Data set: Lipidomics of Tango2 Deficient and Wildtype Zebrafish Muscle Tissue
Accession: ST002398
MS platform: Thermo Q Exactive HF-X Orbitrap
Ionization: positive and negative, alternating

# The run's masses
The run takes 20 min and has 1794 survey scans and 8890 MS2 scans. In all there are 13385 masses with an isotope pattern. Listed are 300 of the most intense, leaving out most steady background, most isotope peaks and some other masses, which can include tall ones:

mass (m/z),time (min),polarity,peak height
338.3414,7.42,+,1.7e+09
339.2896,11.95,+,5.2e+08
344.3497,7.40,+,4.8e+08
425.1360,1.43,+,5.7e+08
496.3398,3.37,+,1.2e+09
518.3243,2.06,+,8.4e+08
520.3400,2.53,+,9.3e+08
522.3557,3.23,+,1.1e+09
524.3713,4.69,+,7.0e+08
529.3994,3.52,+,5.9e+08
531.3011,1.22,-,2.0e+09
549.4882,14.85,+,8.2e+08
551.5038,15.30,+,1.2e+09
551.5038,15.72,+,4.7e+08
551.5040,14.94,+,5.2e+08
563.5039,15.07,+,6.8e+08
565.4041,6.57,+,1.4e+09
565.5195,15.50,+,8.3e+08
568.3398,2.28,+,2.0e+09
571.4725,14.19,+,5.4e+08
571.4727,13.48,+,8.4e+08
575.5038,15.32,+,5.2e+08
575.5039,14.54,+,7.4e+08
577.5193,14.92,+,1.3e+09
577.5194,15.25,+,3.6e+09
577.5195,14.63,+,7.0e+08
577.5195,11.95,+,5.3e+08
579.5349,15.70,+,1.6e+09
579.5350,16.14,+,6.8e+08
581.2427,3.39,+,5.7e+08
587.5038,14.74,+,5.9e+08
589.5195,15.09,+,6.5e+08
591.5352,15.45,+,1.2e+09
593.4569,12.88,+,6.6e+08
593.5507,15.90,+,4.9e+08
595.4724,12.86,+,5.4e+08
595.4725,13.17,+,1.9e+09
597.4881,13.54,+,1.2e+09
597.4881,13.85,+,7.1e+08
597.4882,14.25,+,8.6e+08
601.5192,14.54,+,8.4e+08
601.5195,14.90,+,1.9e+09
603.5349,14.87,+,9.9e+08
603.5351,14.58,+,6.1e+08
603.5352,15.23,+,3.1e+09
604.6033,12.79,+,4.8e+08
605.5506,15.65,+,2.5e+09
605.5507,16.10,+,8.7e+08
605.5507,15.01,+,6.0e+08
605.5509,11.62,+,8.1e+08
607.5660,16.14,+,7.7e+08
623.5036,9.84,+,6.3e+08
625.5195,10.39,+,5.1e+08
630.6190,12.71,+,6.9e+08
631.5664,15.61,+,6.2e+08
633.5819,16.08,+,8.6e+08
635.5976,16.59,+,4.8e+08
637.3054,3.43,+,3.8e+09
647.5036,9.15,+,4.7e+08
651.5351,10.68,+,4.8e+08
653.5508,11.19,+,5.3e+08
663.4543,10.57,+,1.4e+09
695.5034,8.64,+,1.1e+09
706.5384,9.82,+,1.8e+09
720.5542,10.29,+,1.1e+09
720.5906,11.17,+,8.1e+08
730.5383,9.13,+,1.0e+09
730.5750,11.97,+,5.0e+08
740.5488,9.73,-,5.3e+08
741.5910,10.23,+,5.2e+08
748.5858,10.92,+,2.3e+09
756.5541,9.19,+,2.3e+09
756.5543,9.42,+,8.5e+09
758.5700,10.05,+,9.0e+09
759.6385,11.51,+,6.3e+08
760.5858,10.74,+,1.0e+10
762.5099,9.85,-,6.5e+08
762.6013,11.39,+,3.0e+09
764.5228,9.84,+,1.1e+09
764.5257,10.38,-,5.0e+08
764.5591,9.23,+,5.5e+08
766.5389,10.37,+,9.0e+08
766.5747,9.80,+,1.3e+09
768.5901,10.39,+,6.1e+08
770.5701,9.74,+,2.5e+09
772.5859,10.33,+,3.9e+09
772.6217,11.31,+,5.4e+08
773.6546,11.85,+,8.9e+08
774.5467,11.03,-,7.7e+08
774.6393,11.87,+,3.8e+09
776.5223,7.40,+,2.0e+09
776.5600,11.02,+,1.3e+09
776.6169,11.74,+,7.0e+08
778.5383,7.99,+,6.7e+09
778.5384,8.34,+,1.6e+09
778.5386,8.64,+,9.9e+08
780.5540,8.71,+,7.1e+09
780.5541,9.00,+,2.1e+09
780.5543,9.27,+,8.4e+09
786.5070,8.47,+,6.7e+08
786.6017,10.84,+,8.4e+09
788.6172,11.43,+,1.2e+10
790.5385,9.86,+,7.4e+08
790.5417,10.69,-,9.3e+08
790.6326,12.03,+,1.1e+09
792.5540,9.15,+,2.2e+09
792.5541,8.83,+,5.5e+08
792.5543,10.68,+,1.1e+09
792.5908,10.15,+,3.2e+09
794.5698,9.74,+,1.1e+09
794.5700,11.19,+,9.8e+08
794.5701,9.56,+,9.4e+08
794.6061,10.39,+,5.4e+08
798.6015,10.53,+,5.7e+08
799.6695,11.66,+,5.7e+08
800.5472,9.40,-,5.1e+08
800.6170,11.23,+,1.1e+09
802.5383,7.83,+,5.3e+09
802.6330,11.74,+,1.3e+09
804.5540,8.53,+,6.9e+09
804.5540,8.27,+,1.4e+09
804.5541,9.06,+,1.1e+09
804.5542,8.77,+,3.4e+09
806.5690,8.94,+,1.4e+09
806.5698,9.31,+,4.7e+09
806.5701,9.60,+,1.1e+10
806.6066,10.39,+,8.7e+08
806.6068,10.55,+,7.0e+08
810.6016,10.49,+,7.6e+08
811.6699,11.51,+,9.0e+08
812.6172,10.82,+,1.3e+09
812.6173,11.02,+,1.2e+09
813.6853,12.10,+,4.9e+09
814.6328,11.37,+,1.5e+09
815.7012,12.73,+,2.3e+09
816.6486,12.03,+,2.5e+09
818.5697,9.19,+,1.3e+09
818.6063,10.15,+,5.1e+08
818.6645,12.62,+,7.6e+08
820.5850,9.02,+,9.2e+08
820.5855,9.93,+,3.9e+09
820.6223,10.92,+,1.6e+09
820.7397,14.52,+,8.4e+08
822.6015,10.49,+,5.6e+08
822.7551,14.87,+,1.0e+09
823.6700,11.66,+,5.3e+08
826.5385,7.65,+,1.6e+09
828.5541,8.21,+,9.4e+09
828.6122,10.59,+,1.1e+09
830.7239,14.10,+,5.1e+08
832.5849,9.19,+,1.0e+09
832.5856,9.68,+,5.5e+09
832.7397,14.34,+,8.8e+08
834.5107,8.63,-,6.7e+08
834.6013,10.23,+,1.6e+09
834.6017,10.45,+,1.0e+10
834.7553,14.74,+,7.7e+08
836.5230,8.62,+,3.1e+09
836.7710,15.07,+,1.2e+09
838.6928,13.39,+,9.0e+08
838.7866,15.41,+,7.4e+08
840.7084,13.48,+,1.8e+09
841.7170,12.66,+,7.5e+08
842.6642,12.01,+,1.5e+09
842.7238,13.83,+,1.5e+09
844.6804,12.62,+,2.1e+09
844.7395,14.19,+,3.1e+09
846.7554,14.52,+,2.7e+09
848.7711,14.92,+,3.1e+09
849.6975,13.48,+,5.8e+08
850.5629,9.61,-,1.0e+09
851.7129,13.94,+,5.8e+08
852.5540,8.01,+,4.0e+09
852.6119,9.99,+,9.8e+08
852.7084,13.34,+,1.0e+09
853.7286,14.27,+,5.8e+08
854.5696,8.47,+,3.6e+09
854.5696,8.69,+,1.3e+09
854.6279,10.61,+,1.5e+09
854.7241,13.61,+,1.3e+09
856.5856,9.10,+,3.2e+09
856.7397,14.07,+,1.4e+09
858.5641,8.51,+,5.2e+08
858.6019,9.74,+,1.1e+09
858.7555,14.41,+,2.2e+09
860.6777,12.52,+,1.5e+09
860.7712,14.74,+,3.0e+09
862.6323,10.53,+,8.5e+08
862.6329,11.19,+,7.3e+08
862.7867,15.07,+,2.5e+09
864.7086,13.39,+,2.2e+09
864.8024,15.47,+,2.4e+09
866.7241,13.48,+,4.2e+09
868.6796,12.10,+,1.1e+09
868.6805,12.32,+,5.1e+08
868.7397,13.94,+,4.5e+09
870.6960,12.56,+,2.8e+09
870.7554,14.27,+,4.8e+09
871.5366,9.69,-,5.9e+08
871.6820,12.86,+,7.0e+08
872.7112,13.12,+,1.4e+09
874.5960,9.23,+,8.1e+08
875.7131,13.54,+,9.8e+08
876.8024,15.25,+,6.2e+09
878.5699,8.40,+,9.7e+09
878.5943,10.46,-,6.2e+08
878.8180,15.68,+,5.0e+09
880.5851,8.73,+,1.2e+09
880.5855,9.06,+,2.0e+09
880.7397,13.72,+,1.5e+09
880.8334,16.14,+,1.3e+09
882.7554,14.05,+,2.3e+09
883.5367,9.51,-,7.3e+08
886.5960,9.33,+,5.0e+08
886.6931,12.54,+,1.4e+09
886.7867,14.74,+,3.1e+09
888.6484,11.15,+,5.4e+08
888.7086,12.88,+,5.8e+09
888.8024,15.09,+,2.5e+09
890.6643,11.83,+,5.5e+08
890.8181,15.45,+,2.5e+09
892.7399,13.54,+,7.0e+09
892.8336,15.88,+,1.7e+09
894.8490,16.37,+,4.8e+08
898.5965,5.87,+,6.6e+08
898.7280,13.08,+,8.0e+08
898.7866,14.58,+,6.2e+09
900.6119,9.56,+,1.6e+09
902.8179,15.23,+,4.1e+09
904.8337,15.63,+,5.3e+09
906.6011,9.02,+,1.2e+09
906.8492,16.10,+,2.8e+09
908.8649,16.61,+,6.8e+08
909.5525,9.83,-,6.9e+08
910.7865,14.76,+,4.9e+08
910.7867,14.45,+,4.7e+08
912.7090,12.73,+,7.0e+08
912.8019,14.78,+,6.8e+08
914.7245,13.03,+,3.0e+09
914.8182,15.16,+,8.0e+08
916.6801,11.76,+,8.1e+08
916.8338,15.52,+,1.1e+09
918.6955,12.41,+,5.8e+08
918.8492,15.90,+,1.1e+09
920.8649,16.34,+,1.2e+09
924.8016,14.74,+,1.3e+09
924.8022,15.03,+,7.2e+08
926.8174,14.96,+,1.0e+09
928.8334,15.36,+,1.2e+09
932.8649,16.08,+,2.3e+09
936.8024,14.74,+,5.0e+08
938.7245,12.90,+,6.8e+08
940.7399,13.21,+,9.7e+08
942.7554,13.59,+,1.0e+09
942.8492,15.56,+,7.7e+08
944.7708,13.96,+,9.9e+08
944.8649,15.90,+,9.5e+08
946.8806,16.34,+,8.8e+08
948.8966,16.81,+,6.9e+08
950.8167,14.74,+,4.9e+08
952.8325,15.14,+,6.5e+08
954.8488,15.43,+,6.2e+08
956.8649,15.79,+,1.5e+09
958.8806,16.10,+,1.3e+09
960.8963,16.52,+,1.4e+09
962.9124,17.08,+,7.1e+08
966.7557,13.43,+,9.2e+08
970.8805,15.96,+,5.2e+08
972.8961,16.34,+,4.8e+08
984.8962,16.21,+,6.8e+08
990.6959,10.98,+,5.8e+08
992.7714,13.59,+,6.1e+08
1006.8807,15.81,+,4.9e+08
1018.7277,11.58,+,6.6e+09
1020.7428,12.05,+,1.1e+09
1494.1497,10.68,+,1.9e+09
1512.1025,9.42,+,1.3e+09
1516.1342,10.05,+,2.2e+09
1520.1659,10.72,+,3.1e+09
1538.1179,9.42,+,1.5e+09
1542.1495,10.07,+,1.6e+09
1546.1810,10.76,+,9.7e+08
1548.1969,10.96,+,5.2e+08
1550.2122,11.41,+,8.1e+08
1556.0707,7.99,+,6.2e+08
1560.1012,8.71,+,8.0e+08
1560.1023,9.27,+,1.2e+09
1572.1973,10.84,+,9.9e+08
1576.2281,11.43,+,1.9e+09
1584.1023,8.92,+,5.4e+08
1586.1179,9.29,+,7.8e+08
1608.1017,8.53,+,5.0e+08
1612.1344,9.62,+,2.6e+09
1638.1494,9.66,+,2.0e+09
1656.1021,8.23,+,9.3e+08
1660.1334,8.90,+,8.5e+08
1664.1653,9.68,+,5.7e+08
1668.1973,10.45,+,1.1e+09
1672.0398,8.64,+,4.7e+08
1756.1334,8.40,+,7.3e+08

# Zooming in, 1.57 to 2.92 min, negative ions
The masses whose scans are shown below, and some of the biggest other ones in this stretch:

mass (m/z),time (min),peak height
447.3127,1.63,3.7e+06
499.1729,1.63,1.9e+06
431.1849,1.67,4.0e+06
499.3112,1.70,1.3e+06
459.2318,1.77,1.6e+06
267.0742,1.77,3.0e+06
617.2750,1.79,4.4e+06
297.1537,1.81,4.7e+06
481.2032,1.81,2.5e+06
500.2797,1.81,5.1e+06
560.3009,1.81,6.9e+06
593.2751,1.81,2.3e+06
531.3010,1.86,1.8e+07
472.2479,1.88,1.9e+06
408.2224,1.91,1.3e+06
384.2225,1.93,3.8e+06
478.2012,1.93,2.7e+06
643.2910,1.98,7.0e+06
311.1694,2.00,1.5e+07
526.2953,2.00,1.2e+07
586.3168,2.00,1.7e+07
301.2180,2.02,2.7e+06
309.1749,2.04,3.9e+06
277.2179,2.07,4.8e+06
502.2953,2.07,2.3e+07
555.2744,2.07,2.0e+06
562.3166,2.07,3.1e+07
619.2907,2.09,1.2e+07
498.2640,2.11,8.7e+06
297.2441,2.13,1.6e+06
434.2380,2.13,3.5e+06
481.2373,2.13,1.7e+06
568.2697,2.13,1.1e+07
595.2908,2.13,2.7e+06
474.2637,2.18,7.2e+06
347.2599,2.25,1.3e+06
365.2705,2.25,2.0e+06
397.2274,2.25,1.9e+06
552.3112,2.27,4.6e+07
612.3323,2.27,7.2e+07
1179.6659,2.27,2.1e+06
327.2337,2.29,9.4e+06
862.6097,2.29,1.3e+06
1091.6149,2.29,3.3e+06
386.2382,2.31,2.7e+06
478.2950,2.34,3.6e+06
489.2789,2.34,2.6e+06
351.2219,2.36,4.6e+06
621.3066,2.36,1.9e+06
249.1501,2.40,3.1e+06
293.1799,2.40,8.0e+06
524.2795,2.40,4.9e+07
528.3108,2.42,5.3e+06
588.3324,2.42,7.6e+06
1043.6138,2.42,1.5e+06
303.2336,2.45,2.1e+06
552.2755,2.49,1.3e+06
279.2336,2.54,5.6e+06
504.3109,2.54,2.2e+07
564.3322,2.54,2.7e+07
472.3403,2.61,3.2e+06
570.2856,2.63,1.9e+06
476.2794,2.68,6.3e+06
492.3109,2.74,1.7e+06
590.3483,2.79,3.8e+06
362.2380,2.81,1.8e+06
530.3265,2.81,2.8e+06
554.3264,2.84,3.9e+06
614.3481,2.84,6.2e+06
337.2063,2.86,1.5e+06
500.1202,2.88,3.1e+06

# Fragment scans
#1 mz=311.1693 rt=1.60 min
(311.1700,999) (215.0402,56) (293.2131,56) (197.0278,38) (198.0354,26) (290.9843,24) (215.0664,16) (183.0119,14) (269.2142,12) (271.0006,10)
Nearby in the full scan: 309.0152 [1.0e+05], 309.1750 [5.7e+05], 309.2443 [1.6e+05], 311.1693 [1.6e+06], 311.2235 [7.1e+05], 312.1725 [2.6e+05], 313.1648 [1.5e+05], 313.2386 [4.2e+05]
Likely formula C17H28O3S ([M-H]-, ion C17H27O3S-).

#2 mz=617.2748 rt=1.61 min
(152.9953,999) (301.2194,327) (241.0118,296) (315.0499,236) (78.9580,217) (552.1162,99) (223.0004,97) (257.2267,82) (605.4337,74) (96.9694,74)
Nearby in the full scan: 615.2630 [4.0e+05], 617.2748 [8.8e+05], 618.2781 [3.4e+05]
Fragments are those of a lysophosphatidylinositol. Mass fits LPI 20:5, C29H47O12P, as [M-H]-. Double-bond position and branching are not determined.
Peak assignments: 315.0499: C9H16O10P-; 301.2194: C20H29O2-; 96.9694: H2O4P-

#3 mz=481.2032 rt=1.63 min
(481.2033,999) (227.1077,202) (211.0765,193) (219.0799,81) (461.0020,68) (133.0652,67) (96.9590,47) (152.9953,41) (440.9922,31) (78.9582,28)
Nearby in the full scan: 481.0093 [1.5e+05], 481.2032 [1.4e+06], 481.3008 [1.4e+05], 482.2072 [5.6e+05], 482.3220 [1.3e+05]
Composition C31H29O5-; not identified further.

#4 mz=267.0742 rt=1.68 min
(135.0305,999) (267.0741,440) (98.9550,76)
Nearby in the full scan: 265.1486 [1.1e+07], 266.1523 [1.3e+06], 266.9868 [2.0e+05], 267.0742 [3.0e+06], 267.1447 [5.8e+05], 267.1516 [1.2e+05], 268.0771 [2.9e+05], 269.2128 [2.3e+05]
[M-H]- of C10H12N4O5, probably Inosine, O=c1nc[nH]c2c1ncn2C1OC(CO)C(O)C1O. Confidence 0.78.
Peak assignments: 267.0741: C10H11N4O5- precursor; 135.0305: C4H7O5- loss of C6H4N4
Candidates for C10H12N4O5 [M-H]-, with the chance of each: Inosine, O=c1nc[nH]c2c1ncn2C1OC(CO)C(O)C1O (0.78); Allopurinol riboside, OCC1OC(n2ncc3c(O)ncnc32)C(O)C1O (0.07); 2-(hydroxymethyl)-5-(7H-purin-6-yloxy)oxolane-3,4-diol, OCC1OC(Oc2ncnc3nc[nH]c23)C(O)C1O (0.03); not listed (0.12)

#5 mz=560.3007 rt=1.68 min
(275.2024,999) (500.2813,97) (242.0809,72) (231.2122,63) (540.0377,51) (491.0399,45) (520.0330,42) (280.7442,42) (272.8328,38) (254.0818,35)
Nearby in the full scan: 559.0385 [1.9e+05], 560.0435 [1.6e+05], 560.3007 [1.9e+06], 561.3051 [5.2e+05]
Fragments are those of a lysophosphatidylcholine. Mass fits LPC 18:4, C26H46NO7P, as [M+HCOO]-. Double-bond position and branching are not determined.
Peak assignments: 500.2813: C25H43NO7P- loss of C2H4O2; 275.2024: C18H27O2-; 242.0809: C7H17NO6P-; 231.2122: C17H27-

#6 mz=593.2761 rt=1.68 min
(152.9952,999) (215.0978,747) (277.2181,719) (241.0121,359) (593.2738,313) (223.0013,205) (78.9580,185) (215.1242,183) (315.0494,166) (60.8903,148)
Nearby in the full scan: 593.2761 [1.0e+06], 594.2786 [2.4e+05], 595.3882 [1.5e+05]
lysophosphatidylinositol; LPI 18:3; C27H47O12P; [M-H]-. The chain is known only by its carbons and double bonds.
Peak assignments: 593.2738: C27H46O12P- precursor; 315.0494: C9H16O10P-; 277.2181: C18H29O2-; 241.0121: C6H10O8P-

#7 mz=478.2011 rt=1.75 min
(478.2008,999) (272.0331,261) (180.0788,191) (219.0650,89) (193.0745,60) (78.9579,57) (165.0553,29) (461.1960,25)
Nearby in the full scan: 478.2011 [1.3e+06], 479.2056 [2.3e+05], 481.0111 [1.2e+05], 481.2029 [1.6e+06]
Ion formula probably C24H33NO7P-. Confidence 0.50.
Peak assignments: 478.2008: C24H33NO7P- precursor; 272.0331: C10H11NO6P-; 219.0650: C5H16O7P-; 193.0745: C10H11NO3-•

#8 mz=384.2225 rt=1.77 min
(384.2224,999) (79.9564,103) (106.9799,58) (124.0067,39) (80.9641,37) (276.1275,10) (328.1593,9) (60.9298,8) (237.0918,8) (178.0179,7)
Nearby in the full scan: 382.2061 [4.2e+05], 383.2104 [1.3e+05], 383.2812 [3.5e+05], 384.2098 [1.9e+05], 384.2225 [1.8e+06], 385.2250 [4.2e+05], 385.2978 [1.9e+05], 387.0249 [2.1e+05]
Ion formula probably C20H34NO4S-.

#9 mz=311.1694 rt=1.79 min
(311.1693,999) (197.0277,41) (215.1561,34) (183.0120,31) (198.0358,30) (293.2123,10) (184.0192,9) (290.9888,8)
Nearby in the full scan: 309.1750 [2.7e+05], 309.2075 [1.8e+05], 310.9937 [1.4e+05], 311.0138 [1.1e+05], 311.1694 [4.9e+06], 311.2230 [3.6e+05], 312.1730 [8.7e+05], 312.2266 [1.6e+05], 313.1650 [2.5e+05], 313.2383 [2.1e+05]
Composition C17H27O3S-; not identified further. This scan alone may not settle the call.

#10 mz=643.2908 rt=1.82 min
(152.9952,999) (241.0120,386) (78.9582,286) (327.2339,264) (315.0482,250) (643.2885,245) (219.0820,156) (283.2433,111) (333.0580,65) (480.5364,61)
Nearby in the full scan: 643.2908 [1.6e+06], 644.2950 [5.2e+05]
[M-H]- of LPI 22:6, C31H49O12P (rule-based lipid annotation).
Peak assignments: 643.2885: C31H48O12P- precursor; 327.2339: C22H31O2-; 283.2433: C21H31-; 241.0120: C6H10O8P-; 219.0820: C16H11O-

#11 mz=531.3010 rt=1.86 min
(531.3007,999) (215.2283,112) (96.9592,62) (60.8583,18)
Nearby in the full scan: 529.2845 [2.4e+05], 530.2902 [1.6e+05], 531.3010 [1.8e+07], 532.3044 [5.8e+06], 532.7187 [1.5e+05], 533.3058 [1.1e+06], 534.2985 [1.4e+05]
Ion formula probably C27H47O8S-. This scan alone may not settle the call.

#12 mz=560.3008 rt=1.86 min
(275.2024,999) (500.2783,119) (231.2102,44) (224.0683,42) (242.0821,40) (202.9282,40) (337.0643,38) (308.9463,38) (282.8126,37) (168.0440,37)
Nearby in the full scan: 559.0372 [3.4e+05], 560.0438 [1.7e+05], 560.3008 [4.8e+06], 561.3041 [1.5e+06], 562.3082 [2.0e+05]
Lipid: LPC 18:4 (C26H46NO7P, [M+HCOO]-). Double-bond position and branching are not determined.
Peak assignments: 275.2024: C18H27O2-; 242.0821: C7H17NO6P-

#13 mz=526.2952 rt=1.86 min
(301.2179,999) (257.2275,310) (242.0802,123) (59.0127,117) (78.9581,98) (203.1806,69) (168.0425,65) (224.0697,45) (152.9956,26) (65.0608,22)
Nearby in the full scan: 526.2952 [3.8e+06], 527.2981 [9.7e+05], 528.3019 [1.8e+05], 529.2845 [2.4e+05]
Likely formula C27H46NO7P ([M-H]-, ion C27H45NO7P-). Confidence 0.98.
Peak assignments: 301.2179: C20H29O2-; 242.0802: C7H17NO6P-; 224.0697: C7H15NO5P-; 203.1806: C15H23-
Candidates for C27H46NO7P [M-H]-, with the chance of each: CCC=CCC=CCC=CCC=CCC=CCCCC(=O)OCC(O)COP(=O)(O)OCCN(C)C (in silico) (0.15); not listed (0.85)

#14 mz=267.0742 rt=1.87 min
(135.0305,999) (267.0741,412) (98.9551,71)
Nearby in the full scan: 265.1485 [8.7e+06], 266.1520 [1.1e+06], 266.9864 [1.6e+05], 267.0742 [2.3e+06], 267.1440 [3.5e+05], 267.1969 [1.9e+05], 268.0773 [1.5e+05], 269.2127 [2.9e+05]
[M-H]- of C10H12N4O5, probably Inosine, O=c1nc[nH]c2c1ncn2C1OC(CO)C(O)C1O. Confidence 0.78.
Peak assignments: 267.0741: C10H11N4O5- precursor; 135.0305: C4H7O5- loss of C6H4N4
Candidates for C10H12N4O5 [M-H]-, with the chance of each: Inosine, O=c1nc[nH]c2c1ncn2C1OC(CO)C(O)C1O (0.78); Allopurinol riboside, OCC1OC(n2ncc3c(O)ncnc32)C(O)C1O (0.07); 2-(hydroxymethyl)-5-(7H-purin-6-yloxy)oxolane-3,4-diol, OCC1OC(Oc2ncnc3nc[nH]c23)C(O)C1O (0.03); not listed (0.12)

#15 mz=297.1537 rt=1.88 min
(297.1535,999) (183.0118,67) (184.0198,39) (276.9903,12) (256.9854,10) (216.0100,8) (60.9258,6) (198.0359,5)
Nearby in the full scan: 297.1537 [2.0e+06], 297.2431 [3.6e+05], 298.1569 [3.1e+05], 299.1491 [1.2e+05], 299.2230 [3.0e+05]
Composition C16H25O3S-; not identified further. This scan alone may not settle the call.

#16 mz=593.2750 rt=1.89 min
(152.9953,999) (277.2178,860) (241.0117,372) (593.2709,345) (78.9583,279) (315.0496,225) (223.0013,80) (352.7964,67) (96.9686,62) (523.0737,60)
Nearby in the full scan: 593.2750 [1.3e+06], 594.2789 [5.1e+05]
LPI 18:3, C27H47O12P, [M-H]-; lysophosphatidylinositol by its class-specific fragments. The chain is known only by its carbons and double bonds.
Peak assignments: 593.2709: C27H46O12P- precursor; 315.0496: C9H16O10P-; 277.2178: C18H29O2-

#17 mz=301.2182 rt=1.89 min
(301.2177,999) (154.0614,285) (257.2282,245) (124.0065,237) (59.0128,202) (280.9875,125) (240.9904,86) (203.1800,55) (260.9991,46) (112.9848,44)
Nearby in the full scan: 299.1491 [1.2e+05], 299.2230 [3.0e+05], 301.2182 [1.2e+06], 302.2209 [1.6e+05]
Comes out with scan 13, which has this ion among its fragments, so it may be a piece formed before the scan. From this scan alone: Composition C20H29O2-; not identified further. Possibly formed in the source.

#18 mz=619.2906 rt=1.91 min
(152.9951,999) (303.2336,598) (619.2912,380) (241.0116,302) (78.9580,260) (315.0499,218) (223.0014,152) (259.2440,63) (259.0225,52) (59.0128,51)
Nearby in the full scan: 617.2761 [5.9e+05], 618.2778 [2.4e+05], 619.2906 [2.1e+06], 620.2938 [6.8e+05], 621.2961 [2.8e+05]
Lipid: LPI 20:4 (C29H49O12P, [M-H]-).
Peak assignments: 619.2912: C29H48O12P- precursor; 315.0499: C9H16O10P-; 303.2336: C20H31O2-; 259.2440: C19H31-; 223.0014: C6H8O7P-

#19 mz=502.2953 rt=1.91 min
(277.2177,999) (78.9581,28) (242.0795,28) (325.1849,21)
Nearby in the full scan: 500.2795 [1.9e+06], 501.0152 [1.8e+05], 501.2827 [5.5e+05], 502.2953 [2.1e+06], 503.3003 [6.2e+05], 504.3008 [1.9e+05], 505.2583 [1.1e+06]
Likely formula C25H46NO7P ([M-H]-, ion C25H45NO7P-). Confidence 0.99.
Peak assignments: 277.2177: C18H29O2-
Candidates for C25H46NO7P [M-H]-, with the chance of each: CCC=CCC=CCC=CCCCCCCCC(=O)OCC(O)COP(=O)(O)OCCN(C)C (0.43); not listed (0.57)

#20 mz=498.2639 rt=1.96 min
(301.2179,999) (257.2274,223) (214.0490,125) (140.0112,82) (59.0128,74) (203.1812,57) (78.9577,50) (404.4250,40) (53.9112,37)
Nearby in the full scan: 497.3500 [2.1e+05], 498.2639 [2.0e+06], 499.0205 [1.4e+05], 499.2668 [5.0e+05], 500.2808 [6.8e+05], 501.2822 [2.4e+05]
Level 3: LPE 20:5 | C25H42NO7P | [M-H]-. The chain is known only by its carbons and double bonds.
Peak assignments: 301.2179: C20H29O2- loss of C5H12NO5P; 214.0490: C5H13NO6P-; 203.1812: C15H23-

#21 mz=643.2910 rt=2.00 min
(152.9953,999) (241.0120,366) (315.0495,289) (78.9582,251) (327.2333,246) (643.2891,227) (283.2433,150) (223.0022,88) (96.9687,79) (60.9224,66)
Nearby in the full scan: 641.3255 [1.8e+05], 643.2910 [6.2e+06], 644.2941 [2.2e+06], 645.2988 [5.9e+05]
lysophosphatidylinositol; LPI 22:6; C31H49O12P; [M-H]-.
Peak assignments: 643.2891: C31H48O12P- precursor; 315.0495: C9H16O10P-; 283.2433: C21H31-; 241.0120: C6H10O8P-; 223.0022: C6H8O7P-

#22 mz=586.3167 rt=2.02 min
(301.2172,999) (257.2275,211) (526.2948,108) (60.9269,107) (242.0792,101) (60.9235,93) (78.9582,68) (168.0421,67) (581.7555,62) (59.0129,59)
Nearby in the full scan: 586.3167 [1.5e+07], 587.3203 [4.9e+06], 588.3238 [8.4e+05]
[M+HCOO]- of LPC 20:5, C28H48NO7P (rule-based lipid annotation). The chain is known only by its carbons and double bonds.
Peak assignments: 526.2948: C27H45NO7P- loss of C2H4O2; 257.2275: C19H29-

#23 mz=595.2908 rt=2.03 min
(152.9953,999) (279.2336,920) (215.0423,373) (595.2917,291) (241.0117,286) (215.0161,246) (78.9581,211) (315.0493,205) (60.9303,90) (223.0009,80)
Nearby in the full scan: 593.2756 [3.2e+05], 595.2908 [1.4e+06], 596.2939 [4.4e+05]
Fragments are those of a lysophosphatidylinositol. Mass fits LPI 18:2, C27H49O12P, as [M-H]-.
Peak assignments: 595.2917: C27H48O12P- precursor; 315.0493: C9H16O10P-; 279.2336: C18H31O2-; 215.0423: C5H11O9-

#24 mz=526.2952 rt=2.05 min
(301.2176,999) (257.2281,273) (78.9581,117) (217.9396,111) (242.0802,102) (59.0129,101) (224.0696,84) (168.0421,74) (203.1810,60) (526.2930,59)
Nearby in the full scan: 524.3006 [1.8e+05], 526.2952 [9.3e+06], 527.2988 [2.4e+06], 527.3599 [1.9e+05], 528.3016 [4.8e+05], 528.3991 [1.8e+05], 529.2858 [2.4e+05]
Elutes with scan 22, whose fragments include this mass, so it may be a piece broken off in the ion source. Without that clue: Likely formula C27H46NO7P ([M-H]-, ion C27H45NO7P-). Confidence 0.96.
Peak assignments: 526.2930: C27H45NO7P- precursor; 301.2176: C20H29O2-; 257.2281: C19H29-; 242.0802: C7H17NO6P-; 224.0696: C7H15NO5P-; 203.1810: C15H23-
Candidates for C27H46NO7P [M-H]-, with the chance of each: CCC=CCC=CCC=CCC=CCC=CCCCC(=O)OCC(O)COP(=O)(O)OCCN(C)C (in silico) (0.15); not listed (0.85)

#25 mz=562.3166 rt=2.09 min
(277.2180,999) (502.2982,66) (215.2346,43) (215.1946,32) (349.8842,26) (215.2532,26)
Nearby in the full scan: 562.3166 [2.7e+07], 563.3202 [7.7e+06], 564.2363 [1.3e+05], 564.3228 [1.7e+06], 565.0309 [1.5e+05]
[M+HCOO]- of LPC 18:3, C26H48NO7P (rule-based lipid annotation).
Peak assignments: 502.2982: C25H45NO7P- loss of C2H4O2; 277.2180: C18H29O2-

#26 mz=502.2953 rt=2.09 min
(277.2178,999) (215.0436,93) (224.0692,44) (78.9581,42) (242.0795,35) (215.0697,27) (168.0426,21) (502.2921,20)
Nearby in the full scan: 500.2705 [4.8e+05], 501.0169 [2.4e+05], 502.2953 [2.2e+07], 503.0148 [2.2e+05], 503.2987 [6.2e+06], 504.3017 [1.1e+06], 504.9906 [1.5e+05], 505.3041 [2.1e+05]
Likely formula C25H46NO7P ([M-H]-, ion C25H45NO7P-). Confidence 0.98.
Peak assignments: 502.2921: C25H45NO7P- precursor; 277.2178: C18H29O2-
Candidates for C25H46NO7P [M-H]-, with the chance of each: CCC=CCC=CCC=CCCCCCCCC(=O)OCC(O)COP(=O)(O)OCCN(C)C (0.43); not listed (0.57)

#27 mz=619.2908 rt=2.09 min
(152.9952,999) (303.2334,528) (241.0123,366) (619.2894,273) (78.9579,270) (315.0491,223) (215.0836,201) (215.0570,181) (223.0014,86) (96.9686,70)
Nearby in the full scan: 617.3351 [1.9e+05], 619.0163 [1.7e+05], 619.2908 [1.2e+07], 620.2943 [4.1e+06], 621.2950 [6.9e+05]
lysophosphatidylinositol; LPI 20:4; C29H49O12P; [M-H]-. Double-bond position and branching are not determined.
Peak assignments: 619.2894: C29H48O12P- precursor; 315.0491: C9H16O10P-; 303.2334: C20H31O2-; 241.0123: C6H10O8P-; 223.0014: C6H8O7P-; 215.0570: C9H11O6-

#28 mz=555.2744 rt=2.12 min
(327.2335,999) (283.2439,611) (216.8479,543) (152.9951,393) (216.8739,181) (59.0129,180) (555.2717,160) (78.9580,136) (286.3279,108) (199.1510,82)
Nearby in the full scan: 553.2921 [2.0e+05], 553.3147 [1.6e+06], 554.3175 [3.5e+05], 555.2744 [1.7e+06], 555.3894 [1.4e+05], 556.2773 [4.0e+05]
Probably LPG 22:6, C28H45O9P, as [M-H]-. This scan alone may not settle the call. Confidence 0.80.
Peak assignments: 555.2717: C28H44O9P- precursor; 283.2439: C21H31-; 199.1510: C15H19-

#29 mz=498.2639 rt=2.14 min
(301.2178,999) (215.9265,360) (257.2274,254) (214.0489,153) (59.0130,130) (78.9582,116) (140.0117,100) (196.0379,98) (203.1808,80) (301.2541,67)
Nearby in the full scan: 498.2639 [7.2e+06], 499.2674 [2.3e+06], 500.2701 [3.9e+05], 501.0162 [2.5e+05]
LPE 20:5, C25H42NO7P, [M-H]-; lysophosphatidylethanolamine by its class-specific fragments.
Peak assignments: 301.2541: C21H33O- loss of C4H8NO6P; 301.2178: C20H29O2- loss of C5H12NO5P; 214.0489: C5H13NO6P-; 203.1808: C15H23-; 140.0117: C2H7NO4P-

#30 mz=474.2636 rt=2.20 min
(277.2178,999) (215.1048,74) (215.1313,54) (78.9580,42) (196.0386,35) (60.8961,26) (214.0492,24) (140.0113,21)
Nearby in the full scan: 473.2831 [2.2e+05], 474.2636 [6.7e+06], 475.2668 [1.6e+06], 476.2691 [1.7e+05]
lysophosphatidylethanolamine; LPE 18:3; C23H42NO7P; [M-H]-.
Peak assignments: 277.2178: C18H29O2- loss of C5H12NO5P

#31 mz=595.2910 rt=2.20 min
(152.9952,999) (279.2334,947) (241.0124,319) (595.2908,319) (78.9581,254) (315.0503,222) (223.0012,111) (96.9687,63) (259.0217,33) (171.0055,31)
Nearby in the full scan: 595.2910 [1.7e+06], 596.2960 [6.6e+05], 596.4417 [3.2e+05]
Lipid: LPI 18:2 (C27H49O12P, [M-H]-).
Peak assignments: 595.2908: C27H48O12P- precursor; 315.0503: C9H16O10P-; 279.2334: C18H31O2-; 241.0124: C6H10O8P-

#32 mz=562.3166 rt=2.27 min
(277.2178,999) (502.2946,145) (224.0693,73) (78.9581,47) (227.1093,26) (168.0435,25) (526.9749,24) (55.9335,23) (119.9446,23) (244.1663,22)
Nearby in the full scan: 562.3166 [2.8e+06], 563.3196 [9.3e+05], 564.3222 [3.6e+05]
Lipid: LPC 18:3 (C26H48NO7P, [M+HCOO]-).
Peak assignments: 502.2946: C25H45NO7P- loss of C2H4O2; 277.2178: C18H29O2-

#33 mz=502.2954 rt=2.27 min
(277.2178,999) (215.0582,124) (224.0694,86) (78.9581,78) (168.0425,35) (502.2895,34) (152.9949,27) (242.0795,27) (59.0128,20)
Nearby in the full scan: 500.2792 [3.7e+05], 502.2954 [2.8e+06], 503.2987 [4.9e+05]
Comes out with scan 32, whose fragments include this mass, so it may be a piece formed before the scan. Going by this scan only: Likely formula C25H46NO7P ([M-H]-, ion C25H45NO7P-). Confidence 0.98.
Peak assignments: 277.2178: C18H29O2-
Candidates for C25H46NO7P [M-H]-, with the chance of each: CCC=CCC=CCC=CCCCCCCCC(=O)OCC(O)COP(=O)(O)OCCN(C)C (0.43); not listed (0.57)

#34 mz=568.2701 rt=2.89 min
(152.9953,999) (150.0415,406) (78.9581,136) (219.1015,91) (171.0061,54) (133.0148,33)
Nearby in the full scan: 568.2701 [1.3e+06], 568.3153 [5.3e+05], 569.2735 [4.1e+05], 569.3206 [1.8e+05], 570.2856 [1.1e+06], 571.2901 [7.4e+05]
Ranked ion formulas (unconfirmed): C27H42N3O8S- 0.17.

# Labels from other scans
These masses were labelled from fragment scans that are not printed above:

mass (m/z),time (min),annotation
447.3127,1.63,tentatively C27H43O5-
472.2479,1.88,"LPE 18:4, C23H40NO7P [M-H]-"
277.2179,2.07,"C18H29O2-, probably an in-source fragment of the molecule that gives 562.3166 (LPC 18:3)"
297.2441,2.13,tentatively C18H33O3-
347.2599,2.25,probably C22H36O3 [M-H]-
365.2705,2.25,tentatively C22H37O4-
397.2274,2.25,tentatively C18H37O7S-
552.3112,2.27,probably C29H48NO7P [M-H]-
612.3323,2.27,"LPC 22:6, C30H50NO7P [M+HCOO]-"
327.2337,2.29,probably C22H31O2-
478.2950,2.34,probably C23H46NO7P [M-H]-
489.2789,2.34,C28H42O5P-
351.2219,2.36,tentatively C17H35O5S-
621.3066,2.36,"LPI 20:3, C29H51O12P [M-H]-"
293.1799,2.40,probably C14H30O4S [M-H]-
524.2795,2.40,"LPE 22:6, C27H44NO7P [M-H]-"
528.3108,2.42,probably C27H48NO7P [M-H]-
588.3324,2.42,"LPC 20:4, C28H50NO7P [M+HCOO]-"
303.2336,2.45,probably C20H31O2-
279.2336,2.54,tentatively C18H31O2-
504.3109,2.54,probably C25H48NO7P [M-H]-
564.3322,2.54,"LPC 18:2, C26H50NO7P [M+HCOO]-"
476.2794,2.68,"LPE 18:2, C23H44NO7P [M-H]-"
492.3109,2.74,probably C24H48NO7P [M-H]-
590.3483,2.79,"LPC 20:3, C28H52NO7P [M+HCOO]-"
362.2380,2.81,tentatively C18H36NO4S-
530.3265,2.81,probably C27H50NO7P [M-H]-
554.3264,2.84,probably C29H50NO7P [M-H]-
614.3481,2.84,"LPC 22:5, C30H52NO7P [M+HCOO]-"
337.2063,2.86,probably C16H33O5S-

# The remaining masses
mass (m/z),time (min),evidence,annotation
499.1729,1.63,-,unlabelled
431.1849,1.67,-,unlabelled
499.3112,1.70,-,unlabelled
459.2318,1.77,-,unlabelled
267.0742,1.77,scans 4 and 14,"likely Inosine, C10H12N4O5 [M-H]-"
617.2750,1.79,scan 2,"LPI 20:5, C29H47O12P [M-H]-"
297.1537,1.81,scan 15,probably C16H25O3S-
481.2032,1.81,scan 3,probably C31H29O5-
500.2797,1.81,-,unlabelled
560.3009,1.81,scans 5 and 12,"LPC 18:4, C26H46NO7P [M+HCOO]-"
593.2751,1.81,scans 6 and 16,"LPI 18:3, C27H47O12P [M-H]-"
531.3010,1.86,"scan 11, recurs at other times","tentatively C27H47O8S- (perhaps background, or a peak's tail)"
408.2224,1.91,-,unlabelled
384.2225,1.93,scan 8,tentatively C20H34NO4S-
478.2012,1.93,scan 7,tentatively C24H33NO7P-
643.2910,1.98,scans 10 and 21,"LPI 22:6, C31H49O12P [M-H]-"
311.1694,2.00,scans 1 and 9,probably C17H28O3S [M-H]-
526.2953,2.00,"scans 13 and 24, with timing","C27H45NO7P-, probably an in-source fragment of the molecule that gives 586.3168 (LPC 20:5)"
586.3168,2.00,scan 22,"LPC 20:5, C28H48NO7P [M+HCOO]-"
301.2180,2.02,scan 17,probably C20H29O2-
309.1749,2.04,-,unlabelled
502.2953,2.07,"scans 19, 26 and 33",probably C25H46NO7P [M-H]-
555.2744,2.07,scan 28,"likely LPG 22:6, C28H45O9P [M-H]-"
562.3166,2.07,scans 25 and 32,"LPC 18:3, C26H48NO7P [M+HCOO]-"
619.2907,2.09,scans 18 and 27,"LPI 20:4, C29H49O12P [M-H]-"
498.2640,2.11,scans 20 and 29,"LPE 20:5, C25H42NO7P [M-H]-"
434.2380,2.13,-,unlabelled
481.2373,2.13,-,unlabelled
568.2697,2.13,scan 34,unlabelled
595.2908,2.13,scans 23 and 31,"LPI 18:2, C27H49O12P [M-H]-"
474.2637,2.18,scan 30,"LPE 18:3, C23H42NO7P [M-H]-"
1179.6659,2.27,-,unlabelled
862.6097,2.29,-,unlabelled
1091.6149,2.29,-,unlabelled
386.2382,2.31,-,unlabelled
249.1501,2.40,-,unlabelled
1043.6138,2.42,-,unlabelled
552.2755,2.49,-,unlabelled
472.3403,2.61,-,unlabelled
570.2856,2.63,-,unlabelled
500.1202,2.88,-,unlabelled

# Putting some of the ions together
- At 2.00 min, 2 masses probably come from one molecule, LPC 20:5 (C28H48NO7P): 586.3168 [M+HCOO]- and 526.2953 fragment.
- At 2.07 min, 2 masses probably come from one molecule, LPC 18:3 (C26H48NO7P): 562.3166 [M+HCOO]- and 277.2179 fragment.